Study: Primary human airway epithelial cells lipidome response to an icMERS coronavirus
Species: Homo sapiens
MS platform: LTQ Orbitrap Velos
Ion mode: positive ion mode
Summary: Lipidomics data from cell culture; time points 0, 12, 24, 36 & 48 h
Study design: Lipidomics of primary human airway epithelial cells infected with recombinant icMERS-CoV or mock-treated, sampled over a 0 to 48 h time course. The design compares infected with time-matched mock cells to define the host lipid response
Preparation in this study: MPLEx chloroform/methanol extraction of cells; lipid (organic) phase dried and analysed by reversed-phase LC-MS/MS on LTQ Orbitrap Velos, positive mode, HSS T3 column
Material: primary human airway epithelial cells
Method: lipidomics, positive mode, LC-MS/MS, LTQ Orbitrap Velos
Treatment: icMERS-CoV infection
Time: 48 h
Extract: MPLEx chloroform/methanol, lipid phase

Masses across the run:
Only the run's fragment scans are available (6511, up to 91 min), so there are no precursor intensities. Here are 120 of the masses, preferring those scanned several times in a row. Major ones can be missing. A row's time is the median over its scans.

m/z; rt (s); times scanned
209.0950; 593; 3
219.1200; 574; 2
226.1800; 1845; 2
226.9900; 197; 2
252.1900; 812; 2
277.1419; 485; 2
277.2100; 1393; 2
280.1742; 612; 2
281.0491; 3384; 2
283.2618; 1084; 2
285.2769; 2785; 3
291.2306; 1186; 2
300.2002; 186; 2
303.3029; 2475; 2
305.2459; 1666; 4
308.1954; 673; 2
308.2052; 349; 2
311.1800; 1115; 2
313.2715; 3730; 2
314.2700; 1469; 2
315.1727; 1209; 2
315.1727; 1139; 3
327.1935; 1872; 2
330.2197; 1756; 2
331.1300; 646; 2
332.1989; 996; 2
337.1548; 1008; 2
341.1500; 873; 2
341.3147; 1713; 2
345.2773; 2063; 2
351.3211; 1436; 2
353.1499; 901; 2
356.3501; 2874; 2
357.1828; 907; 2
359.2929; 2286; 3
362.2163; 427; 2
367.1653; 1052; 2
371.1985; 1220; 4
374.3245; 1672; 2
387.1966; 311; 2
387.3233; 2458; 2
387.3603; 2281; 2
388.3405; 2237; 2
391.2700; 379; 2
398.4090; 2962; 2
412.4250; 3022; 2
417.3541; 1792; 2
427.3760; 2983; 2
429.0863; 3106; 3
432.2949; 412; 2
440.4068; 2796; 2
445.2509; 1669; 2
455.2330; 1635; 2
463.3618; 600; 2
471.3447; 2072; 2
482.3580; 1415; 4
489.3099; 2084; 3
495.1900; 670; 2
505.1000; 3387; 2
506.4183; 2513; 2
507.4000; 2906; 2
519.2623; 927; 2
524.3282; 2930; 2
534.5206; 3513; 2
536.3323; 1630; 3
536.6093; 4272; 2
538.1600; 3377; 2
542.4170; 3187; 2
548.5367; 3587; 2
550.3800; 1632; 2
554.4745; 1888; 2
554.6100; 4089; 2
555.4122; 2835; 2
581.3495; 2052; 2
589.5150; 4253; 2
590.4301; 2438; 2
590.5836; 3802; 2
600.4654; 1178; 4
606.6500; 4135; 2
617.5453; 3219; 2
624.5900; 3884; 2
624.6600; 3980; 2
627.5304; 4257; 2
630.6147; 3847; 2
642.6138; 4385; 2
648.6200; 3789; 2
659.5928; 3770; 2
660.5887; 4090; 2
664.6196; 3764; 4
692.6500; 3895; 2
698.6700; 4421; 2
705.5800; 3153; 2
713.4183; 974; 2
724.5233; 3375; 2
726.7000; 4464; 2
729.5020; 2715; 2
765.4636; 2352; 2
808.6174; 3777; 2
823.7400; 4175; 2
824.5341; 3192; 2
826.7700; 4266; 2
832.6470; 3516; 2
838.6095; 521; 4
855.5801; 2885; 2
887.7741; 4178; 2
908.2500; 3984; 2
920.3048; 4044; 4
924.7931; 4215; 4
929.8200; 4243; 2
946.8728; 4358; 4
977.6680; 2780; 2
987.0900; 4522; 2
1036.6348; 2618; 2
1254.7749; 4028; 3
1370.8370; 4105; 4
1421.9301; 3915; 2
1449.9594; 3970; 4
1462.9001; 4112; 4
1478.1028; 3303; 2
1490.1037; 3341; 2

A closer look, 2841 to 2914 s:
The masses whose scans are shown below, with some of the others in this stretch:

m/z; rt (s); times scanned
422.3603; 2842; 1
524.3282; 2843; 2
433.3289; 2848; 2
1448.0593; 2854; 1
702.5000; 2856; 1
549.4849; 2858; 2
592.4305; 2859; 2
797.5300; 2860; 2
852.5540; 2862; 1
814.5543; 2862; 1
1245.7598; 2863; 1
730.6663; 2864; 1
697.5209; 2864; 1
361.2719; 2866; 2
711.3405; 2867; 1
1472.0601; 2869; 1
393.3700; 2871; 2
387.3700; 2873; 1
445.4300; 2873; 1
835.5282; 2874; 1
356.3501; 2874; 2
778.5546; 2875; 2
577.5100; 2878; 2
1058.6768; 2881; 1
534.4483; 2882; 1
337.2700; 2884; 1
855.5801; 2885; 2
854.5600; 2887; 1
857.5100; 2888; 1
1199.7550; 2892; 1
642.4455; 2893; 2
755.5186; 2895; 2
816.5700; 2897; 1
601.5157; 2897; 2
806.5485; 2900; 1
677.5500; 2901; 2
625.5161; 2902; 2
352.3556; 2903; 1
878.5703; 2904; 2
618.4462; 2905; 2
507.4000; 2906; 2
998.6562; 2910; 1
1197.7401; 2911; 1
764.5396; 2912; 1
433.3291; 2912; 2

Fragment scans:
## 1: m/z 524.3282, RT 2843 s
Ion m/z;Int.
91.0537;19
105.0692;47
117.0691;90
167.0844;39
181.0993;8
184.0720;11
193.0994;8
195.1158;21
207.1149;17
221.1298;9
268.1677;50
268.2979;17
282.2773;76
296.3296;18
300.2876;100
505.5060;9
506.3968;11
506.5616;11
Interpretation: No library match. No confident formula. Fragments with one fitting formula: 117.0691 C9H9+, 105.0692 C8H9+, 91.0537 C7H7+. Often a marker: 91.0537 (benzyl or tropylium); isomers are possible.

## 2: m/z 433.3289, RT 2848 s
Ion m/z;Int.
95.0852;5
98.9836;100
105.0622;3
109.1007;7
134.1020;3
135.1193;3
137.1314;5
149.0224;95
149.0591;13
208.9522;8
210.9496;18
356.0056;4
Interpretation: Tentative composition C27H45O4+.

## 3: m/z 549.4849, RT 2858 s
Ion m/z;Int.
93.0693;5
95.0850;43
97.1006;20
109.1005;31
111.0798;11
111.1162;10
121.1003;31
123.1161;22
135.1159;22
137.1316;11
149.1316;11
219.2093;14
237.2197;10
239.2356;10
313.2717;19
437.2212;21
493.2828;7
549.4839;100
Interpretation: C35H65O4+; most likely C35H66O5 as [M+H-H2O]+. No structure assigned. Likely class: Glycerolipids.
Fragment ions:
- m/z 93.0693 C7H9+
- m/z 95.0850 C7H11+
- m/z 97.1006 C7H13+
- m/z 109.1005 C8H13+
- m/z 111.0798 C7H11O+
- m/z 111.1162 C8H15+
- m/z 121.1003 C9H13+
- m/z 123.1161 C9H15+
- m/z 135.1159 C10H15+
- m/z 137.1316 C10H17+
- m/z 149.1316 C11H17+
- m/z 219.2093 C16H27+
- m/z 237.2197 C16H29O+
- m/z 239.2356 C16H31O+
- m/z 313.2717 C19H37O3+
- m/z 549.4839 C35H65O4+ (precursor)

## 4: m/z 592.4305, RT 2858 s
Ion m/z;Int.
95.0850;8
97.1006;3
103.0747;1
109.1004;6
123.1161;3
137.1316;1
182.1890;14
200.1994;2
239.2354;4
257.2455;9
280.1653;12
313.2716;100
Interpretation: C31H63NO7P+; most likely C31H62NO7P as [M+H]+. No structure assigned. Likely class: Glycerophospholipids.
Fragment ions:
- m/z 95.0850 C7H11+
- m/z 109.1004 C8H13+
- m/z 182.1890 C12H24N+
- m/z 257.2455 C16H33O2+
- m/z 280.1653 C12H27NO4P+
- m/z 313.2716 C19H37O3+

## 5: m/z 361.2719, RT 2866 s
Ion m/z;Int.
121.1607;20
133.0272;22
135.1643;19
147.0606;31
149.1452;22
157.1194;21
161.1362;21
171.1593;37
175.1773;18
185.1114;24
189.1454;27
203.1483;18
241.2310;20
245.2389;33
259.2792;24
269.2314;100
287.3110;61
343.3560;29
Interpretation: Tentative composition C23H37O3+. Much of the strong signal is not assigned to this ion.

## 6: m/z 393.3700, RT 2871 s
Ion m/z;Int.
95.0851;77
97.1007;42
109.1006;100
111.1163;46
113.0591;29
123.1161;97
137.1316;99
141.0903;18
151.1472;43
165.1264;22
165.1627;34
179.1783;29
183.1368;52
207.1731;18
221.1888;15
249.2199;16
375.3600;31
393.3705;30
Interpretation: Tentative composition C26H49O2+.
Fragment ions:
- m/z 95.0851 C7H11+
- m/z 97.1007 C7H13+
- m/z 109.1006 C8H13+
- m/z 111.1163 C8H15+
- m/z 113.0591 C6H9O2+
- m/z 123.1161 C9H15+
- m/z 137.1316 C10H17+
- m/z 141.0903 C8H13O2+
- m/z 151.1472 C11H19+
- m/z 165.1264 C11H17O+
- m/z 165.1627 C12H21+
- m/z 179.1783 C13H23+
- m/z 183.1368 C11H19O2+
- m/z 207.1731 C14H23O+
- m/z 221.1888 C15H25O+
- m/z 249.2199 C17H29O+
- m/z 375.3600 C26H47O+ loss of H2O
- m/z 393.3705 C26H49O2+ (precursor)

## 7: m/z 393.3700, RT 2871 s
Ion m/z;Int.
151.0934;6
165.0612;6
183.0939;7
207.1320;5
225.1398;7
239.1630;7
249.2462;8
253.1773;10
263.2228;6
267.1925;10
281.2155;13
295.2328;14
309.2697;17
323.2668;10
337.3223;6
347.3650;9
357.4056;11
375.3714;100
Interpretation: Tentative composition C26H49O2+. This scan alone may not settle the call. Much of the strong signal is not assigned to this ion.

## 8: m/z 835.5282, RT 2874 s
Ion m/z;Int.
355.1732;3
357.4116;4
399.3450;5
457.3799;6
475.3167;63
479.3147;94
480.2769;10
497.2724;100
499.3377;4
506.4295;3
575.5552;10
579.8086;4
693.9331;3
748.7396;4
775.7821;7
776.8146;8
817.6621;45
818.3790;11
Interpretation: Tentative composition C48H76NaO10+.
Fragment ions:
- m/z 399.3450 C24H47O4+
- m/z 479.3147 C31H43O4+
- m/z 497.2724 C26H41O9+

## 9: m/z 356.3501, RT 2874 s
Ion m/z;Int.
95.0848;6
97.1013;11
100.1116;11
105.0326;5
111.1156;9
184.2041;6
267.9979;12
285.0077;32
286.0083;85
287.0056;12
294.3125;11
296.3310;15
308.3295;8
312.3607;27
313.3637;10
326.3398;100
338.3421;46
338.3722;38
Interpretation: C22H46NO2+; most likely C22H45NO2 as [M+H]+. No structure assigned.

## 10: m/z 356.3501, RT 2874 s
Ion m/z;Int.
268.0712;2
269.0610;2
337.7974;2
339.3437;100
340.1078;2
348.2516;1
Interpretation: Tentative composition C22H46NO2+. Much of the strong signal is not assigned to this ion.

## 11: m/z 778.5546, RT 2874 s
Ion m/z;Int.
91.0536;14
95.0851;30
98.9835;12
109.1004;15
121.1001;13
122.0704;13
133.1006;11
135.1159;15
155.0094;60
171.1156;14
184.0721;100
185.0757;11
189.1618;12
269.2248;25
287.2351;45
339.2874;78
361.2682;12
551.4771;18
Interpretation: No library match. No confident formula. Fragments with one fitting formula: 171.1156 C13H15+, 135.1159 C10H15+, 133.1006 C10H13+, 122.0704 C6H8N3+, 121.1001 C9H13+, 109.1004 C8H13+, 95.0851 C7H11+, 91.0536 C7H7+.

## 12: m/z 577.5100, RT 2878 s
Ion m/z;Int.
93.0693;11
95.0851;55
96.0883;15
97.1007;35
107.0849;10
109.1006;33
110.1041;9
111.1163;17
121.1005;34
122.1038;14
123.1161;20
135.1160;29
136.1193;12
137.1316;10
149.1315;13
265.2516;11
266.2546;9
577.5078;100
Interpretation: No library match. No confident formula. Fragments with one fitting formula: 149.1315 C11H17+, 137.1316 C10H17+, 135.1160 C10H15+, 123.1161 C9H15+, 121.1005 C9H13+, 111.1163 C8H15+, 109.1006 C8H13+, 107.0849 C8H11+, 97.1007 C7H13+, 95.0851 C7H11+, 93.0693 C7H9+.

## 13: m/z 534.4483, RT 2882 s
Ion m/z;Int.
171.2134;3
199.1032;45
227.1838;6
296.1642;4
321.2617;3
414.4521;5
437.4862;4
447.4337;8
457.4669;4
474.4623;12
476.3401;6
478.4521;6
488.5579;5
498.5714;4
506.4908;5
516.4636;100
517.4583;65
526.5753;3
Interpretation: Tentative composition C33H60NO4+. This scan alone may not settle the call. Much of the strong signal is not assigned to this ion.

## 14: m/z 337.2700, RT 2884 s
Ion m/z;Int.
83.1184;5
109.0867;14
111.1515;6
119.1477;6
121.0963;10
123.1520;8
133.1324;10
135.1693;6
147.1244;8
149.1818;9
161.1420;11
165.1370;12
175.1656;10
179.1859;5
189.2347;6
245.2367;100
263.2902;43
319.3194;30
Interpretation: Tentative composition C21H37O3+. This scan alone may not settle the call. Much of the strong signal is not assigned to this ion.

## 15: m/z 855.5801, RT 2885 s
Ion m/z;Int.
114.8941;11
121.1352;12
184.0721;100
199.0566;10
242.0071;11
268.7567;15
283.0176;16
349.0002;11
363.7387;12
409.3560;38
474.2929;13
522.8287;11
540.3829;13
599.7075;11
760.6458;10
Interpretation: C46H84N2O10P+; most likely C46H80NO10P as [M+NH4]+. No structure assigned.
Fragment ions:
- m/z 184.0721 C5H15NO4P+

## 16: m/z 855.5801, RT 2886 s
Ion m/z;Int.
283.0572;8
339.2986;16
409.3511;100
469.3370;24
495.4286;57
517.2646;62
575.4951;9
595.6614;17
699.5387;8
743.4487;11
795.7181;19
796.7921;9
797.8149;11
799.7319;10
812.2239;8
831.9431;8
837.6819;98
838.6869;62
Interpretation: C46H84N2O10P+; most likely C46H80NO10P as [M+NH4]+. No structure assigned. This scan alone may not settle the call.
Fragment ions:
- m/z 339.2986 C20H39N2O2+
- m/z 409.3511 C21H50N2O3P+
- m/z 517.2646 C24H42N2O8P+

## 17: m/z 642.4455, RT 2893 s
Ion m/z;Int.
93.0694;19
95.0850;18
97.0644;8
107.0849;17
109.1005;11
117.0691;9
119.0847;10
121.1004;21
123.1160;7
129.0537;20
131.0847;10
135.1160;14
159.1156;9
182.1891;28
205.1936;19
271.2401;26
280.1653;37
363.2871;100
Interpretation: The ion is C35H65NO7P+. Likely class: Glycerophospholipids.
Fragment ions:
- m/z 93.0694 C7H9+
- m/z 95.0850 C7H11+
- m/z 97.0644 C6H9O+
- m/z 107.0849 C8H11+
- m/z 109.1005 C8H13+
- m/z 117.0691 C9H9+
- m/z 119.0847 C9H11+
- m/z 121.1004 C9H13+
- m/z 123.1160 C9H15+
- m/z 129.0537 C6H9O3+
- m/z 131.0847 C10H11+
- m/z 135.1160 C10H15+
- m/z 159.1156 C12H15+
- m/z 182.1891 C12H24N+
- m/z 205.1936 C15H25+
- m/z 271.2401 C20H31+
- m/z 280.1653 C12H27NO4P+
- m/z 363.2871 C23H39O3+

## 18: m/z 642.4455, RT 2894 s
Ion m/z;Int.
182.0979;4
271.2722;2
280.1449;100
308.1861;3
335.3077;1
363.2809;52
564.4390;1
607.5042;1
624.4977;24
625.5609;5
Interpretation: The ion is C35H65NO7P+. Likely class: Glycerophospholipids. This scan alone may not settle the call.

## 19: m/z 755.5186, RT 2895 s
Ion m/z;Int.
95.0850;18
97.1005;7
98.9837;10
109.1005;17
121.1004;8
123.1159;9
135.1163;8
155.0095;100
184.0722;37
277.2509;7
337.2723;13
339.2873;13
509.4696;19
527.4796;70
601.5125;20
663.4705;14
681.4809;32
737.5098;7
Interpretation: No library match. No confident formula. Fragments with one fitting formula: 135.1163 C10H15+, 123.1159 C9H15+, 121.1004 C9H13+, 109.1005 C8H13+, 97.1005 C7H13+, 95.0850 C7H11+.

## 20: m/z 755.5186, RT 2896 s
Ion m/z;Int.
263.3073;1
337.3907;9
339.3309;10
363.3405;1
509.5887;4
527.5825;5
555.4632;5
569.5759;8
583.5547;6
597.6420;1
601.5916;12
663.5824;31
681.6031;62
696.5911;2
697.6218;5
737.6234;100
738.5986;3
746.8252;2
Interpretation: Tentative composition C42H76O9P+. This scan alone may not settle the call. Much of the strong signal is not assigned to this ion.

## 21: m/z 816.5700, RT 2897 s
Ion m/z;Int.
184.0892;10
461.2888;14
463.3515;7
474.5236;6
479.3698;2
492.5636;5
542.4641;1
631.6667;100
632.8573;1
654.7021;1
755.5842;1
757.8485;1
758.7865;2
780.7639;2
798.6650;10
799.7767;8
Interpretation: Tentative composition C44H83NO10P+. This scan alone may not settle the call. Much of the strong signal is not assigned to this ion.

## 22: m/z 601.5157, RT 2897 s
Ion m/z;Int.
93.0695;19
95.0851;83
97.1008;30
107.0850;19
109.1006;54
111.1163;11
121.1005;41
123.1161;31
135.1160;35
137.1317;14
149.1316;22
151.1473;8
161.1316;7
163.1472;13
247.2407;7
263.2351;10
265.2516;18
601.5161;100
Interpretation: C39H69O4+; most likely C39H70O5 as [M+H-H2O]+. No structure assigned.
Fragment ions:
- m/z 93.0695 C7H9+
- m/z 95.0851 C7H11+
- m/z 97.1008 C7H13+
- m/z 107.0850 C8H11+
- m/z 109.1006 C8H13+
- m/z 111.1163 C8H15+
- m/z 121.1005 C9H13+
- m/z 123.1161 C9H15+
- m/z 135.1160 C10H15+
- m/z 137.1317 C10H17+
- m/z 149.1316 C11H17+
- m/z 151.1473 C11H19+
- m/z 161.1316 C12H17+
- m/z 163.1472 C12H19+
- m/z 247.2407 C18H31+
- m/z 263.2351 C18H31O+
- m/z 265.2516 C18H33O+
- m/z 601.5161 C39H69O4+ (precursor)

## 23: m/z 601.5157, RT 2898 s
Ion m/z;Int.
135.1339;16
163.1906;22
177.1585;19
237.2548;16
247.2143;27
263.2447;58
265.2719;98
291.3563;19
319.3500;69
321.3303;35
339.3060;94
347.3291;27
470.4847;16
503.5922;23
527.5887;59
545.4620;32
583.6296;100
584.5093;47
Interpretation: Tentative composition C39H69O4+. This scan alone may not settle the call.

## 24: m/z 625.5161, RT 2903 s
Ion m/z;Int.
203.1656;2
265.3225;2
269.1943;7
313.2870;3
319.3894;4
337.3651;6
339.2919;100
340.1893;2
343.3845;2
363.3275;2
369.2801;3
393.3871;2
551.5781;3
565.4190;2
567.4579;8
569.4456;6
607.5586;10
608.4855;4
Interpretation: The ion is C41H69O4+. This scan alone may not settle the call.

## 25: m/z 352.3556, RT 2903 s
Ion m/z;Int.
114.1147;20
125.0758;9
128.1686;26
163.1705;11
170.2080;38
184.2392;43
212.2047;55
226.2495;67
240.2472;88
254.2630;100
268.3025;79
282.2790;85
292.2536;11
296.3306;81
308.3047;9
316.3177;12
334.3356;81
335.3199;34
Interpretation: Tentative composition C23H46NO+. This spectrum alone may not be enough to confirm it.

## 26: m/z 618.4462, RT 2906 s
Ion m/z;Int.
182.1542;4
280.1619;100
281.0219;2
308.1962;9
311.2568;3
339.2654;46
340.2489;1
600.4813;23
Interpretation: The ion is C33H65NO7P+. This scan alone may not settle the call. Much of the strong signal is not assigned to this ion.

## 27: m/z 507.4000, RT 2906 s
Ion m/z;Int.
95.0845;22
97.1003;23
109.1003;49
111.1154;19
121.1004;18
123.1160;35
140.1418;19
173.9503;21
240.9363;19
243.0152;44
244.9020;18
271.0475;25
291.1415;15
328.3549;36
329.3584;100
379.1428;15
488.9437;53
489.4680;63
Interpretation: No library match. No confident formula. Fragments with one fitting formula: 140.1418 C9H18N+, 123.1160 C9H15+, 121.1004 C9H13+, 111.1154 C8H15+, 109.1003 C8H13+, 97.1003 C7H13+, 95.0845 C7H11+.

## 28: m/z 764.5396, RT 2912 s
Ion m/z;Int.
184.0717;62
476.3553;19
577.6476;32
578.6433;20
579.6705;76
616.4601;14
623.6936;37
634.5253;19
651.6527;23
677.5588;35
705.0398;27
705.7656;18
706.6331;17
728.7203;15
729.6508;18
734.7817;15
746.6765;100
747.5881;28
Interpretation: Tentative composition C40H79NO10P+. Much of the strong signal is not assigned to this ion.

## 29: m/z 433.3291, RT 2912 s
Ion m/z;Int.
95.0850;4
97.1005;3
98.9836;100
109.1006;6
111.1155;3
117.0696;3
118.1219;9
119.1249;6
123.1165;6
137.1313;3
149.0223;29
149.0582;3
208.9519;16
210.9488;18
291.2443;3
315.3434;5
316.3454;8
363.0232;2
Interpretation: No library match. No confident formula. Fragments with one fitting formula: 123.1165 C9H15+, 118.1219 C6H16NO+, 109.1006 C8H13+.

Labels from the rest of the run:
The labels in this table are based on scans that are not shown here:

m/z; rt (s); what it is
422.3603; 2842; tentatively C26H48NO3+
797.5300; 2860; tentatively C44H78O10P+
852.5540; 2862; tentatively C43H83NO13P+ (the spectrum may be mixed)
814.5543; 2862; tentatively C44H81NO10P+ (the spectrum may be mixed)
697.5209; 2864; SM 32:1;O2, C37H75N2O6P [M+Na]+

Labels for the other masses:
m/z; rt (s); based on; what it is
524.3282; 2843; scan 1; unknown
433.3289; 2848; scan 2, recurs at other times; tentatively C27H45O4+ (perhaps background, or a peak's tail)
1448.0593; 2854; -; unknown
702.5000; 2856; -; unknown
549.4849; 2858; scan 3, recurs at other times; probably C35H66O5 [M+H-H2O]+ (perhaps background, or a peak's tail)
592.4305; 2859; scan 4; probably C31H62NO7P [M+H]+
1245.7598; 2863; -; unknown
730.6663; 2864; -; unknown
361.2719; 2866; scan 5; tentatively C23H37O3+ (the spectrum may be mixed)
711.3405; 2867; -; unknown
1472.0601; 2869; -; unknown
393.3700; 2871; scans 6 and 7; tentatively C26H49O2+
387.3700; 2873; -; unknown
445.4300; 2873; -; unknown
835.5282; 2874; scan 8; tentatively C48H76NaO10+
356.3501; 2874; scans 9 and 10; probably C22H45NO2 [M+H]+
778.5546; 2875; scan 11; unknown
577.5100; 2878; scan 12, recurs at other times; unknown (perhaps background, or a peak's tail)
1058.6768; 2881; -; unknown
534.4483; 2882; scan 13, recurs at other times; tentatively C33H60NO4+ (the spectrum may be mixed) (perhaps background, or a peak's tail)
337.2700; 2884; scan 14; tentatively C21H37O3+ (the spectrum may be mixed)
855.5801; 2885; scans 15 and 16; probably C46H80NO10P [M+NH4]+
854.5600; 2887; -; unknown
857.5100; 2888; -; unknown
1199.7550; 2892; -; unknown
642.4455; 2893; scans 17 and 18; C35H65NO7P+
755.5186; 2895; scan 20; tentatively C42H76O9P+ (the spectrum may be mixed)
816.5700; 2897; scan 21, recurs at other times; tentatively C44H83NO10P+ (the spectrum may be mixed) (perhaps background, or a peak's tail)
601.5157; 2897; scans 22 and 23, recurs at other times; probably C39H70O5 [M+H-H2O]+ (perhaps background, or a peak's tail)
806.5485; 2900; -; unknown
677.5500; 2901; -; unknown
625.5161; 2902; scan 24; probably C41H69O4+
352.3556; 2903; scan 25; tentatively C23H46NO+
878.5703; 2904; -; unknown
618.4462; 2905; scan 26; probably C33H65NO7P+ (the spectrum may be mixed)
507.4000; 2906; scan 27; unknown
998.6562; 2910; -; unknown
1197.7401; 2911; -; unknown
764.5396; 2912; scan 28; tentatively C40H79NO10P+ (the spectrum may be mixed)
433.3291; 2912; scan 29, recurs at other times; unknown (perhaps background, or a peak's tail)